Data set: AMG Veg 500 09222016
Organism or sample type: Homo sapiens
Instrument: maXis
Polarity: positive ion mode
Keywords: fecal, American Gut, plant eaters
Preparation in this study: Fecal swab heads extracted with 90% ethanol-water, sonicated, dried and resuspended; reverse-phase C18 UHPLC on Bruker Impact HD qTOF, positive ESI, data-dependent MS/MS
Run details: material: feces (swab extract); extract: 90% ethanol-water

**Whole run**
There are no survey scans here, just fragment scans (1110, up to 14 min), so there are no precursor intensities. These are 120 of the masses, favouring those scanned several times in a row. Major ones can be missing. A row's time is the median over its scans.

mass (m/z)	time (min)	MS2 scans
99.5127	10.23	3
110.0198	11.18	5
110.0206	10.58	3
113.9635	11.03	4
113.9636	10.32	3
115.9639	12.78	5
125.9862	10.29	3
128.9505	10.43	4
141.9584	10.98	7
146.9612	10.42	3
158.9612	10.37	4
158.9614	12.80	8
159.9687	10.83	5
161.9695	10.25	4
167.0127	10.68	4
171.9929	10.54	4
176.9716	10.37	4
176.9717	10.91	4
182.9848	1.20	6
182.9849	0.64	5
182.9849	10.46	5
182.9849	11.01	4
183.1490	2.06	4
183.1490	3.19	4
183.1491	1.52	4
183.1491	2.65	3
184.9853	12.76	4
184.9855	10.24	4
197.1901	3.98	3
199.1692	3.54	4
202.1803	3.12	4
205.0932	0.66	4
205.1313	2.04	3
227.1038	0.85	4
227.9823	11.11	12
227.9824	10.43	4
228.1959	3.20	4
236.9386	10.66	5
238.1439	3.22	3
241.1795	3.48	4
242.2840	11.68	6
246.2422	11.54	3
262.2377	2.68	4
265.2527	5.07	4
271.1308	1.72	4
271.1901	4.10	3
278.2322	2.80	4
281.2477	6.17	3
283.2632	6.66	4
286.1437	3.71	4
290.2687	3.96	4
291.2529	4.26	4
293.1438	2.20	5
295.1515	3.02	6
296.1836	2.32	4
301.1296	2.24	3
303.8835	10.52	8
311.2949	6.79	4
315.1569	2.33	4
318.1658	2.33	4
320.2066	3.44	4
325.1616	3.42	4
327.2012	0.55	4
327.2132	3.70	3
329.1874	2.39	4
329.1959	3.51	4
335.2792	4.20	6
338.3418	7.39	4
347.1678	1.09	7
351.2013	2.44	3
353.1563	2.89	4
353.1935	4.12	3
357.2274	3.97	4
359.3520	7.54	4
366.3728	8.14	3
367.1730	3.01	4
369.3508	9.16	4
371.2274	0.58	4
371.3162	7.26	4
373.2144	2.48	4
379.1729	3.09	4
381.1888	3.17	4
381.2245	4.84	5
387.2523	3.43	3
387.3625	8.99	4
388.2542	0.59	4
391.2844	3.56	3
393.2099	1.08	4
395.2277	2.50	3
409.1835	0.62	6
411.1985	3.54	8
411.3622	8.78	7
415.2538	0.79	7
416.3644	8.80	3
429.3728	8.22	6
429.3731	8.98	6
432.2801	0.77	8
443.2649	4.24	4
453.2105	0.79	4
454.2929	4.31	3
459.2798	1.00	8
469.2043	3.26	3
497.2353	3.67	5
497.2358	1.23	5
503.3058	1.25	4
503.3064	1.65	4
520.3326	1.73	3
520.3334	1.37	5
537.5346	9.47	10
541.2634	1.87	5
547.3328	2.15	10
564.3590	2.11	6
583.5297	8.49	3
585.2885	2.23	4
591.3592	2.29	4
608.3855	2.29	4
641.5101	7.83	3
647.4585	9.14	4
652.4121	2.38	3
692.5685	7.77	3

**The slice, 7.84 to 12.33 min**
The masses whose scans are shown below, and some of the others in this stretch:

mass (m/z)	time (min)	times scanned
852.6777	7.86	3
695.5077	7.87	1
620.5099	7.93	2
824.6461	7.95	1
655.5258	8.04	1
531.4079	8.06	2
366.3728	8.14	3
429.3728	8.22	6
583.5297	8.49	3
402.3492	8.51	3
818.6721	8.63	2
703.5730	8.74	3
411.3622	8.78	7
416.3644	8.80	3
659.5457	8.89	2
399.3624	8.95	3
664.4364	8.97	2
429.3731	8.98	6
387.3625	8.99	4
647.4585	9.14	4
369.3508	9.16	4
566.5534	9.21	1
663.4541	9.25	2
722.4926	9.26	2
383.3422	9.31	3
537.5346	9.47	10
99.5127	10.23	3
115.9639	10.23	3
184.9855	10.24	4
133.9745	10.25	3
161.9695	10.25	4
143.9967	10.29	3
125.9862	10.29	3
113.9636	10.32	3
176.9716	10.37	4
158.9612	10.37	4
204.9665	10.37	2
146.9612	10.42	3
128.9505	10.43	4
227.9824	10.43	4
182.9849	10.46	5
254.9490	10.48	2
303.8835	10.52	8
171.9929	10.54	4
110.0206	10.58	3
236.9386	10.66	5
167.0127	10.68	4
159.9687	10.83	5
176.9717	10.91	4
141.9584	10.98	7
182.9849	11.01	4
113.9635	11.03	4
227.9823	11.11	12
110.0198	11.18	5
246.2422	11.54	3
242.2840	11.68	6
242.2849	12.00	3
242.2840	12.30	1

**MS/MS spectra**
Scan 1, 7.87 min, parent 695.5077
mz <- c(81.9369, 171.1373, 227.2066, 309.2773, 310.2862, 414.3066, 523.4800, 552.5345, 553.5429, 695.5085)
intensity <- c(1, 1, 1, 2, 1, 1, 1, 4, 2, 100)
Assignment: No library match. No confident formula.

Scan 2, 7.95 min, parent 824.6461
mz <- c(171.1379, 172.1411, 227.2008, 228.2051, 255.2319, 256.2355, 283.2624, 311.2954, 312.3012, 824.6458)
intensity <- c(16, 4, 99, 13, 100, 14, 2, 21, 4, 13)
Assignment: C44H90NO12+; most likely C44H86O12 as [M+NH4]+. No structure assigned. (p = 0.95).
Ranked candidates for C44H86O12 [M+NH4]+: CCCCCCCCCCCCCC(=O)OCCOCCOCCOCCOCCOCCOCCOCCOCCOC(=O)CCCCCCCCCCC (in silico) 0.21; none of these 0.79
Peaks: 824.6458 = C44H90NO12+ (precursor); 311.2954 = C20H39O2+; 255.2319 = C16H31O2+; 227.2008 = C14H27O2+; 171.1379 = C10H19O2+

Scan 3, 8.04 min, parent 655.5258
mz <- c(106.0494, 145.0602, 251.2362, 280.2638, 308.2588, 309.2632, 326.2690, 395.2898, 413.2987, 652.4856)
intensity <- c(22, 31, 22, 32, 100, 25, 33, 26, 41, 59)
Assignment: C37H71N2O7+; most likely C37H70N2O7 as [M+H]+. No structure assigned. (p = 0.99).
Ranked candidates for C37H70N2O7 [M+H]+: CC(C)CCCCCCCCCCCC(=O)OC(CCCCCCCCCCCC(C)C)CC(=O)NCC(=O)NC(CO)C(=O)O 0.45; NAGlySer 15:0/17:0, CCCCCCCCCCCCCCC(=O)OC(CCCCCCCC)CCCCCCCC(=O)NCC(=O)NC(CO)C(=O)O 0.07; none of these 0.48
Peaks: 413.2987 = C22H41N2O5+; 395.2898 = C22H39N2O4+; 326.2690 = C19H36NO3+; 308.2588 = C19H34NO2+; 280.2638 = C18H34NO+; 251.2362 = C17H31O+; 145.0602 = C5H9N2O3+; 106.0494 = C3H8NO3+

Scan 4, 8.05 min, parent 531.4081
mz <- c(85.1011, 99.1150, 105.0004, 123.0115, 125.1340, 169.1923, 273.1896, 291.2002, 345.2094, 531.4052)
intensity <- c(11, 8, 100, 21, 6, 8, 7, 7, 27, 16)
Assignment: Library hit: CCCCCCCCCCCCOC(=O)CCSCCC(=O)OCCCCCCC(O)CCCCC; C30H58O5S; [M+H]+. Chain, branch and double-bond positions are not determined.
Peaks: 531.4052 = C30H59O5S+ (precursor); 345.2094 = C18H33O4S+ (C12H26O lost); 123.0115 = C3H7O3S+; 105.0004 = C3H5O2S+; 85.1011 = C6H13+

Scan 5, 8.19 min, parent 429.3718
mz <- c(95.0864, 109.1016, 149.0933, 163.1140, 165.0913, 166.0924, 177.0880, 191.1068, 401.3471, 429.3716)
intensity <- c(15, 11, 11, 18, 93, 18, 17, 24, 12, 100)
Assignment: Ion formula C29H49O2+; adduct and structure open. (p = 0.98).
Peaks: 429.3716 = C29H49O2+ (precursor); 191.1068 = C12H15O2+; 165.0913 = C10H13O2+; 109.1016 = C8H13+

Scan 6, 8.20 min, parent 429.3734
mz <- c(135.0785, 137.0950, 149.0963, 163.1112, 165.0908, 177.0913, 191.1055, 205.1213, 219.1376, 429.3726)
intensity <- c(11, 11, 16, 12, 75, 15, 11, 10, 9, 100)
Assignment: Ion formula C29H49O2+; adduct and structure open. (p = 0.98).
Peaks: 429.3726 = C29H49O2+ (precursor); 219.1376 = C14H19O2+; 205.1213 = C13H17O2+; 191.1055 = C12H15O2+; 177.0913 = C11H13O2+; 165.0908 = C10H13O2+; 163.1112 = C11H15O+; 149.0963 = C10H13O+; 137.0950 = C9H13O+

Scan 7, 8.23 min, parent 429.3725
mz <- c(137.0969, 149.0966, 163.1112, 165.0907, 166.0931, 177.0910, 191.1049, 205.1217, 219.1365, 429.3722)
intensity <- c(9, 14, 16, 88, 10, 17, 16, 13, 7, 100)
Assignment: Ion formula C29H49O2+; adduct and structure open. (p = 0.98).
Ranked candidates for C29H48O2 [M+H]+: Cc1c(C)c2c(c(C)c1O)CCC(C)(C=CCC(C)CCCC(C)CCCC(C)C)O2 0.26; none of these 0.74
Peaks: 429.3722 = C29H49O2+ (precursor); 219.1365 = C14H19O2+; 205.1217 = C13H17O2+; 177.0910 = C11H13O2+; 165.0907 = C10H13O2+; 163.1112 = C11H15O+; 149.0966 = C10H13O+

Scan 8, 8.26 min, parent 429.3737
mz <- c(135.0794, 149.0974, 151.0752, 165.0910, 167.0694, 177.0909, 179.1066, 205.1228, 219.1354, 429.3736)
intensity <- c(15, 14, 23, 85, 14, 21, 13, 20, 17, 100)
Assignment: Ion formula C29H49O2+; adduct and structure open. (p = 0.92).
Peaks: 429.3736 = C29H49O2+ (precursor); 205.1228 = C13H17O2+; 179.1066 = C11H15O2+; 177.0909 = C11H13O2+; 165.0910 = C10H13O2+; 151.0752 = C9H11O2+; 135.0794 = C9H11O+

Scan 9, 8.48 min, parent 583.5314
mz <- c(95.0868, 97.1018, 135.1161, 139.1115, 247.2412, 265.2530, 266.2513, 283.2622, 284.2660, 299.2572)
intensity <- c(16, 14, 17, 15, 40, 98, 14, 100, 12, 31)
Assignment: C36H71O5+; most likely C36H70O5 as [M+H]+. No structure assigned. (p = 0.95). Likely class: Fatty Acyls.
Ranked candidates for C36H70O5 [M+H]+: 12-(12-hydroxyoctadecanoyloxy)octadecanoic acid, CCCCCCC(O)CCCCCCCCCCC(=O)OC(CCCCCC)CCCCCCCCCCC(=O)O 0.13; 12-(7-hydroxyoctadecanoyloxy)octadecanoic acid, CCCCCCCCCCCC(O)CCCCCC(=O)OC(CCCCCC)CCCCCCCCCCC(=O)O 0.06; none of these 0.81
Peaks: 299.2572 = C18H35O3+; 283.2622 = C18H35O2+; 265.2530 = C18H33O+; 247.2412 = C18H31+; 139.1115 = C9H15O+; 135.1161 = C10H15+; 97.1018 = C7H13+

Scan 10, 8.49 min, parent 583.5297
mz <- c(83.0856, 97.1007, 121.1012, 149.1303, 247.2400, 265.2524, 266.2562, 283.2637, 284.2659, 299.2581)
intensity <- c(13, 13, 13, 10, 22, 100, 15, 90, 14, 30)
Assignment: C36H71O5+; most likely C36H70O5 as [M+H]+. No structure assigned. (p = 0.96). Likely class: Fatty Acyls.
Ranked candidates for C36H70O5 [M+H]+: 12-(12-hydroxyoctadecanoyloxy)octadecanoic acid, CCCCCCC(O)CCCCCCCCCCC(=O)OC(CCCCCC)CCCCCCCCCCC(=O)O 0.13; 12-(7-hydroxyoctadecanoyloxy)octadecanoic acid, CCCCCCCCCCCC(O)CCCCCC(=O)OC(CCCCCC)CCCCCCCCCCC(=O)O 0.06; none of these 0.81
Peaks: 299.2581 = C18H35O3+; 283.2637 = C18H35O2+; 265.2524 = C18H33O+; 121.1012 = C9H13+; 97.1007 = C7H13+; 83.0856 = C6H11+

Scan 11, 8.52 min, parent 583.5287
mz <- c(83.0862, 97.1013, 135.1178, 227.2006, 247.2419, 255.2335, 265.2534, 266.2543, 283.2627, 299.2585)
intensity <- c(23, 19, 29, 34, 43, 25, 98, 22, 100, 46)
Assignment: C36H71O5+; most likely C36H70O5 as [M+H]+. No structure assigned. (p = 0.94).
Ranked candidates for C36H70O5 [M+H]+: 12-(12-hydroxyoctadecanoyloxy)octadecanoic acid, CCCCCCC(O)CCCCCCCCCCC(=O)OC(CCCCCC)CCCCCCCCCCC(=O)O 0.13; 12-(7-hydroxyoctadecanoyloxy)octadecanoic acid, CCCCCCCCCCCC(O)CCCCCC(=O)OC(CCCCCC)CCCCCCCCCCC(=O)O 0.06; none of these 0.81
Peaks: 299.2585 = C18H35O3+; 283.2627 = C18H35O2+; 265.2534 = C18H33O+; 247.2419 = C18H31+; 227.2006 = C14H27O2+; 97.1013 = C7H13+; 83.0862 = C6H11+

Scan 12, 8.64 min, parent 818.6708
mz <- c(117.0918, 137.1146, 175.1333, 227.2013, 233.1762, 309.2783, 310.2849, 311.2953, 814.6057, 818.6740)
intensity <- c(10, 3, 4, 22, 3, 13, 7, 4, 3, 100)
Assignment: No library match. No confident formula. Small ions: 117.0918 C6H13O2+.

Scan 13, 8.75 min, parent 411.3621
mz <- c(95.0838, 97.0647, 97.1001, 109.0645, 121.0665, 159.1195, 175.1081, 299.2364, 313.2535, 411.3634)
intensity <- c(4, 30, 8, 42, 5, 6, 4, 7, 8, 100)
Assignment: Ion formula C29H47O+; adduct and structure open. (p = 0.91). Likely class: Steroids and steroid derivatives.
Ranked candidates for C29H46O [M+H]+: Stigmasta-4,22-dien-3-one, CCC(C=CC(C)C1CCC2C3CCC4=CC(=O)CCC4(C)C3CCC12C)C(C)C 0.14; C=C(C)C(C)(C)CCC(C)C1CCC2C3CCC4=CC(=O)CCC4(C)C3CCC12C 0.11; C=C(CCC(C)C1CCC2C3CCC4=CC(=O)CCC4(C)C3CCC12C)C(C)(C)C 0.10; CCC(=CCC(C)C)C(C)C1CCC2C3CCC4=CC(=O)CCC4(C)C3CCC12C 0.06; Stigmasta-4,25-dien-3-one, C=C(C)C(CC)CCC(C)C1CCC2C3CCC4=CC(=O)CCC4(C)C3CCC12C 0.05; none of these 0.54
Peaks: 313.2535 = C22H33O+ (C7H14 lost); 299.2364 = C21H31O+ (C8H16 lost); 109.0645 = C7H9O+; 97.1001 = C7H13+; 97.0647 = C6H9O+

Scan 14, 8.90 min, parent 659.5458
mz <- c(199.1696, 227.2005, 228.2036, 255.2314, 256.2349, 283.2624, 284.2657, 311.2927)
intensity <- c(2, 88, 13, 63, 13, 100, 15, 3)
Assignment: Ion formula C38H75O8+; adduct and structure open. This ion alone may not settle the call. (p = 0.93).
Peaks: 283.2624 = C18H35O2+; 255.2314 = C16H31O2+; 227.2005 = C14H27O2+

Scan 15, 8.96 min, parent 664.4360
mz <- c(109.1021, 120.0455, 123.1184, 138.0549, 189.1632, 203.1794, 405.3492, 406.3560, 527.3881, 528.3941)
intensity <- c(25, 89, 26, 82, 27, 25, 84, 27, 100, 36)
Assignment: C44H58NO4+; most likely C44H57NO4 as [M+H]+. No structure assigned. (p = 0.88).
Ranked candidates: Zucchini factor B, CC1(COC(=O)c2ccccc2)CCC2(C)CCC3(C)C4=CCC5C(C)(CCC(OC(=O)c6ccc(N)cc6)C5(C)C)C4=CCC3(C)C2C1 as [M+H]+ 0.50; 7-Epizucchini factor A, CC1(COC(=O)c2ccccc2)CCC2(C)CCC3(C)C4=C(CCC3(C)C2C1)C1(C)CCC(OC(=O)c2ccc(N)cc2)C(C)(C)C1CC4O as [M+H-H2O]+ 0.05; none of these 0.45
Peaks: 527.3881 = C37H51O2+ (C7H7NO2 lost); 405.3492 = C30H45+; 203.1794 = C15H23+; 189.1632 = C14H21+; 138.0549 = C7H8NO2+

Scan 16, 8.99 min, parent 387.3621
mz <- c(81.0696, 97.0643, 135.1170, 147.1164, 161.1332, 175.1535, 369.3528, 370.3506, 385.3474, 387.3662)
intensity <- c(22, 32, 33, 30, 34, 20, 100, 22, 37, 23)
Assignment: Ion formula C27H47O+; adduct and structure open. (p = 1.00).
Ranked candidates for C27H46O [M+H]+: 5alpha-cholest-7-en-3beta-ol, CC(C)CCCC(C)C1CCC2C3=CCC4CC(O)CCC4(C)C3CCC21C 0.10; CC(C)CCCC(C)C1CCC2C3CC(O)C45CC4CCC5(C)C3CCC12C 0.09; zymostenol, CC(C)CCCC(C)C1CCC2C3=C(CCC21C)C1(C)CCC(O)CC1CC3 0.08; CC(C)CCCC(C)C1CCC2C3C(CCC12C)C1(C)CCCC(O)C12CC32 0.07; Allocholesterol, CC(C)CCCC(C)C1CCC2C3CCC4=CC(O)CCC4(C)C3CCC12C 0.04; none of these 0.62
Peaks: 369.3528 = C27H45+ (H2O lost); 147.1164 = C11H15+; 135.1170 = C10H15+; 97.0643 = C6H9O+; 81.0696 = C6H9+

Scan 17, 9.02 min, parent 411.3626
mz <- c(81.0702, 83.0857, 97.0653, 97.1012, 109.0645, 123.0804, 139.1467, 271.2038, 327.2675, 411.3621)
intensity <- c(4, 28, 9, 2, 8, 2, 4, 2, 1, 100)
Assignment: Ion formula C29H47O+; adduct and structure open. (p = 1.00).
Peaks: 411.3621 = C29H47O+ (precursor); 327.2675 = C23H35O+ (C6H12 lost); 271.2038 = C19H27O+ (C10H20 lost); 123.0804 = C8H11O+; 109.0645 = C7H9O+; 97.1012 = C7H13+; 97.0653 = C6H9O+; 83.0857 = C6H11+; 81.0702 = C6H9+

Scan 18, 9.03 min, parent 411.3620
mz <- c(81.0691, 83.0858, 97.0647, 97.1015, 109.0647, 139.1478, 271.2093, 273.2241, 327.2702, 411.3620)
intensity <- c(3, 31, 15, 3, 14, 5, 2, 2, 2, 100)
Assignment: C29H47O+; most likely C29H46O as [M+H]+. No structure assigned. (p = 0.98).
Ranked candidates for C29H46O [M+H]+: Stigmasta-4,22-dien-3-one, CCC(C=CC(C)C1CCC2C3CCC4=CC(=O)CCC4(C)C3CCC12C)C(C)C 0.49; C=C(C)C(C)(C)CCC(C)C1CCC2C3CCC4=CC(=O)CCC4(C)C3CCC12C 0.04; CCC(=CCC(C)C)C(C)C1CCC2C3CCC4=CC(=O)CCC4(C)C3CCC12C 0.04; none of these 0.43
Peaks: 411.3620 = C29H47O+ (precursor); 139.1478 = C10H19+; 109.0647 = C7H9O+; 97.1015 = C7H13+; 97.0647 = C6H9O+; 83.0858 = C6H11+; 81.0691 = C6H9+

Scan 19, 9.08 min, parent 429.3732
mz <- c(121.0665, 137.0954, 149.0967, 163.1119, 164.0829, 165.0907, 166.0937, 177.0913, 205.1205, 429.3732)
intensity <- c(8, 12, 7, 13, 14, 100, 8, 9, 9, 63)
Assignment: Ion formula C29H49O2+; adduct and structure open. (p = 0.99).
Peaks: 429.3732 = C29H49O2+ (precursor); 177.0913 = C11H13O2+; 165.0907 = C10H13O2+; 164.0829 = C10H12O2+•; 163.1119 = C11H15O+; 149.0967 = C10H13O+; 137.0954 = C9H13O+

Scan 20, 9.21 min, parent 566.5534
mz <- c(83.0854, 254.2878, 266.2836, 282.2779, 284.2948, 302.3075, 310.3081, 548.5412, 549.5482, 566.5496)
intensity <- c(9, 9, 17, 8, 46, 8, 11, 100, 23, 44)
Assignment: Tentatively the lipid Cer 36:1;O2 (C36H71NO3, [M+H]+). (p = 0.55).
Peaks: 566.5496 = C36H72NO3+ (precursor); 548.5412 = C36H70NO2+ (H2O lost); 310.3081 = C20H40NO+; 284.2948 = C18H38NO+; 282.2779 = C18H36NO+; 266.2836 = C18H36N+; 83.0854 = C6H11+

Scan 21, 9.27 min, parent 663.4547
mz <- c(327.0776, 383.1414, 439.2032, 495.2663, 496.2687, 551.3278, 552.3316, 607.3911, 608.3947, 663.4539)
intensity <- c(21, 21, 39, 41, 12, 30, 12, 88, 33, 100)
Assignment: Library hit: Tris(2,4-di-tert-butylphenyl)phosphate; C42H63O4P; [M+H]+; CC(C)(C)c1ccc(OP(=O)(Oc2ccc(C(C)(C)C)cc2C(C)(C)C)Oc2ccc(C(C)(C)C)cc2C(C)(C)C)c(C(C)(C)C)c1. No standard was run, so an isomer is possible.
Peaks: 663.4539 = C42H64O4P+ (precursor); 607.3911 = C38H56O4P+ (C4H8 lost); 551.3278 = C34H48O4P+ (C8H16 lost); 495.2663 = C30H40O4P+ (C12H24 lost); 439.2032 = C26H32O4P+; 383.1414 = C22H24O4P+; 327.0776 = C18H16O4P+

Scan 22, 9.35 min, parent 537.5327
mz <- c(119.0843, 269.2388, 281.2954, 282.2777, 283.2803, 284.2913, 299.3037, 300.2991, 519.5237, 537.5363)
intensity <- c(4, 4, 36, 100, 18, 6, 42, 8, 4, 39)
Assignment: [M+H]+ of C34H68N2O2; a weak lead is N-[2-(hexadecanoylamino)ethyl]hexadecanamide, CCCCCCCCCCCCCCCC(=O)NCCNC(=O)CCCCCCCCCCCCCCC or something close to it. (p = 0.64).
Peaks: 537.5363 = C34H69N2O2+ (precursor); 519.5237 = C34H67N2O+ (H2O lost); 299.3037 = C18H39N2O+; 282.2777 = C18H36NO+; 281.2954 = C18H37N2+

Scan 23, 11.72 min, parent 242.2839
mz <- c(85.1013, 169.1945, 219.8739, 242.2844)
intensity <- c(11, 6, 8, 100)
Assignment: Ion formula C16H36N+; adduct and structure open. (p = 1.00).
Peaks: 242.2844 = C16H36N+ (precursor); 169.1945 = C12H25+ (C4H11N lost); 85.1013 = C6H13+ (C10H23N lost)

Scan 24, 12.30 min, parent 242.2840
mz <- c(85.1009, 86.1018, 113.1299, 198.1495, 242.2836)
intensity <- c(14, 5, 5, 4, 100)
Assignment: Ion formula C16H36N+; adduct and structure open. (p = 1.00). Likely class: Organonitrogen compounds.
Peaks: 242.2836 = C16H36N+ (precursor); 85.1009 = C6H13+ (C10H23N lost)

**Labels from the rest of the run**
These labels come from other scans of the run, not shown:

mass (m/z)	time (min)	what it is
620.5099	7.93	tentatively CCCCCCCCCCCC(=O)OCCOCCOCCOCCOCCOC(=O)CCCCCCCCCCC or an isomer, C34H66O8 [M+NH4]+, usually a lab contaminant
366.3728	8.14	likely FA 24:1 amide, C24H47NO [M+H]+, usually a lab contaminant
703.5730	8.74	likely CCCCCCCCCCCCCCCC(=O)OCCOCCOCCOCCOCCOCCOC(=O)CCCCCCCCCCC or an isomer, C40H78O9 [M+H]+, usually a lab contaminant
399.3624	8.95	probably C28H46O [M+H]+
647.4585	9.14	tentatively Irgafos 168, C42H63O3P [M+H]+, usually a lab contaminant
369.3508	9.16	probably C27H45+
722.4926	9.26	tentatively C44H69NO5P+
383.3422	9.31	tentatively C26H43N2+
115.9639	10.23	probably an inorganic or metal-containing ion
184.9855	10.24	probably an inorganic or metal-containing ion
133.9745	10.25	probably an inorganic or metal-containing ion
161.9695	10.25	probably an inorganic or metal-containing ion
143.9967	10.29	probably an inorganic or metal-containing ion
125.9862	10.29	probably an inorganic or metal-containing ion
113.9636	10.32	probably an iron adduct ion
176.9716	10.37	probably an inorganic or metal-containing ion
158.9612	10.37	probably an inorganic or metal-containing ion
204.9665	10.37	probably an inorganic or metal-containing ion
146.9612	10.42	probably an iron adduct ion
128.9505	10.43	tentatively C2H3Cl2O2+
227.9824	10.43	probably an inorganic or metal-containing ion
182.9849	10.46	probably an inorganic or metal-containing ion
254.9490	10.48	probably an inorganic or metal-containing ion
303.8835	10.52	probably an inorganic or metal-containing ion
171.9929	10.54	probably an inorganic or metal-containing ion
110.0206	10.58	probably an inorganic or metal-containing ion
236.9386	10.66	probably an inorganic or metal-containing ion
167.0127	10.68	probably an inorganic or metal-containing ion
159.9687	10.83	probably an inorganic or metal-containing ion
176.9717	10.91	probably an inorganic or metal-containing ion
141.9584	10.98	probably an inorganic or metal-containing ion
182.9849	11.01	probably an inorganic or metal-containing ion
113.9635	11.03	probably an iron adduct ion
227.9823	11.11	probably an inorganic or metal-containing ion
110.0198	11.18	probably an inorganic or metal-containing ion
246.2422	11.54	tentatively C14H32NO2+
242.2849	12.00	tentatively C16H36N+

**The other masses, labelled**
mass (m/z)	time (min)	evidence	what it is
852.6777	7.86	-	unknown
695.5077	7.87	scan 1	unknown
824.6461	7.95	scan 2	probably C44H86O12 [M+NH4]+
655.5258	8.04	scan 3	probably C37H70N2O7 [M+H]+
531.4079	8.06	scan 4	putatively CCCCCCCCCCCCOC(=O)CCSCCC(=O)OCCCCCCC(O)CCCCC or an isomer, C30H58O5S [M+H]+, usually a lab contaminant
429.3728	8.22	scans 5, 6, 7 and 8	C29H49O2+
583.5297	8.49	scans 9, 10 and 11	probably C36H70O5 [M+H]+
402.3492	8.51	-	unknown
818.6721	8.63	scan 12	unknown
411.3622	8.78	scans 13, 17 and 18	probably C29H46O [M+H]+
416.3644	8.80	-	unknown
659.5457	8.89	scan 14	probably C38H75O8+
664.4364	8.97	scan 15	probably C44H57NO4 [M+H]+
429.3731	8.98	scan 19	C29H49O2+
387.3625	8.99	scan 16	C27H47O+
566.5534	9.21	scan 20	tentatively Cer 36:1;O2, C36H71NO3 [M+H]+
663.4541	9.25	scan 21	putatively Tris(2,4-di-tert-butylphenyl)phosphate, C42H63O4P [M+H]+, usually a lab contaminant
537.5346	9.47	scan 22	tentatively N-[2-(hexadecanoylamino)ethyl]hexadecanamide or an isomer, C34H68N2O2 [M+H]+, usually a lab contaminant
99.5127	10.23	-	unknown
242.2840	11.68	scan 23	C16H36N+
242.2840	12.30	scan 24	C16H36N+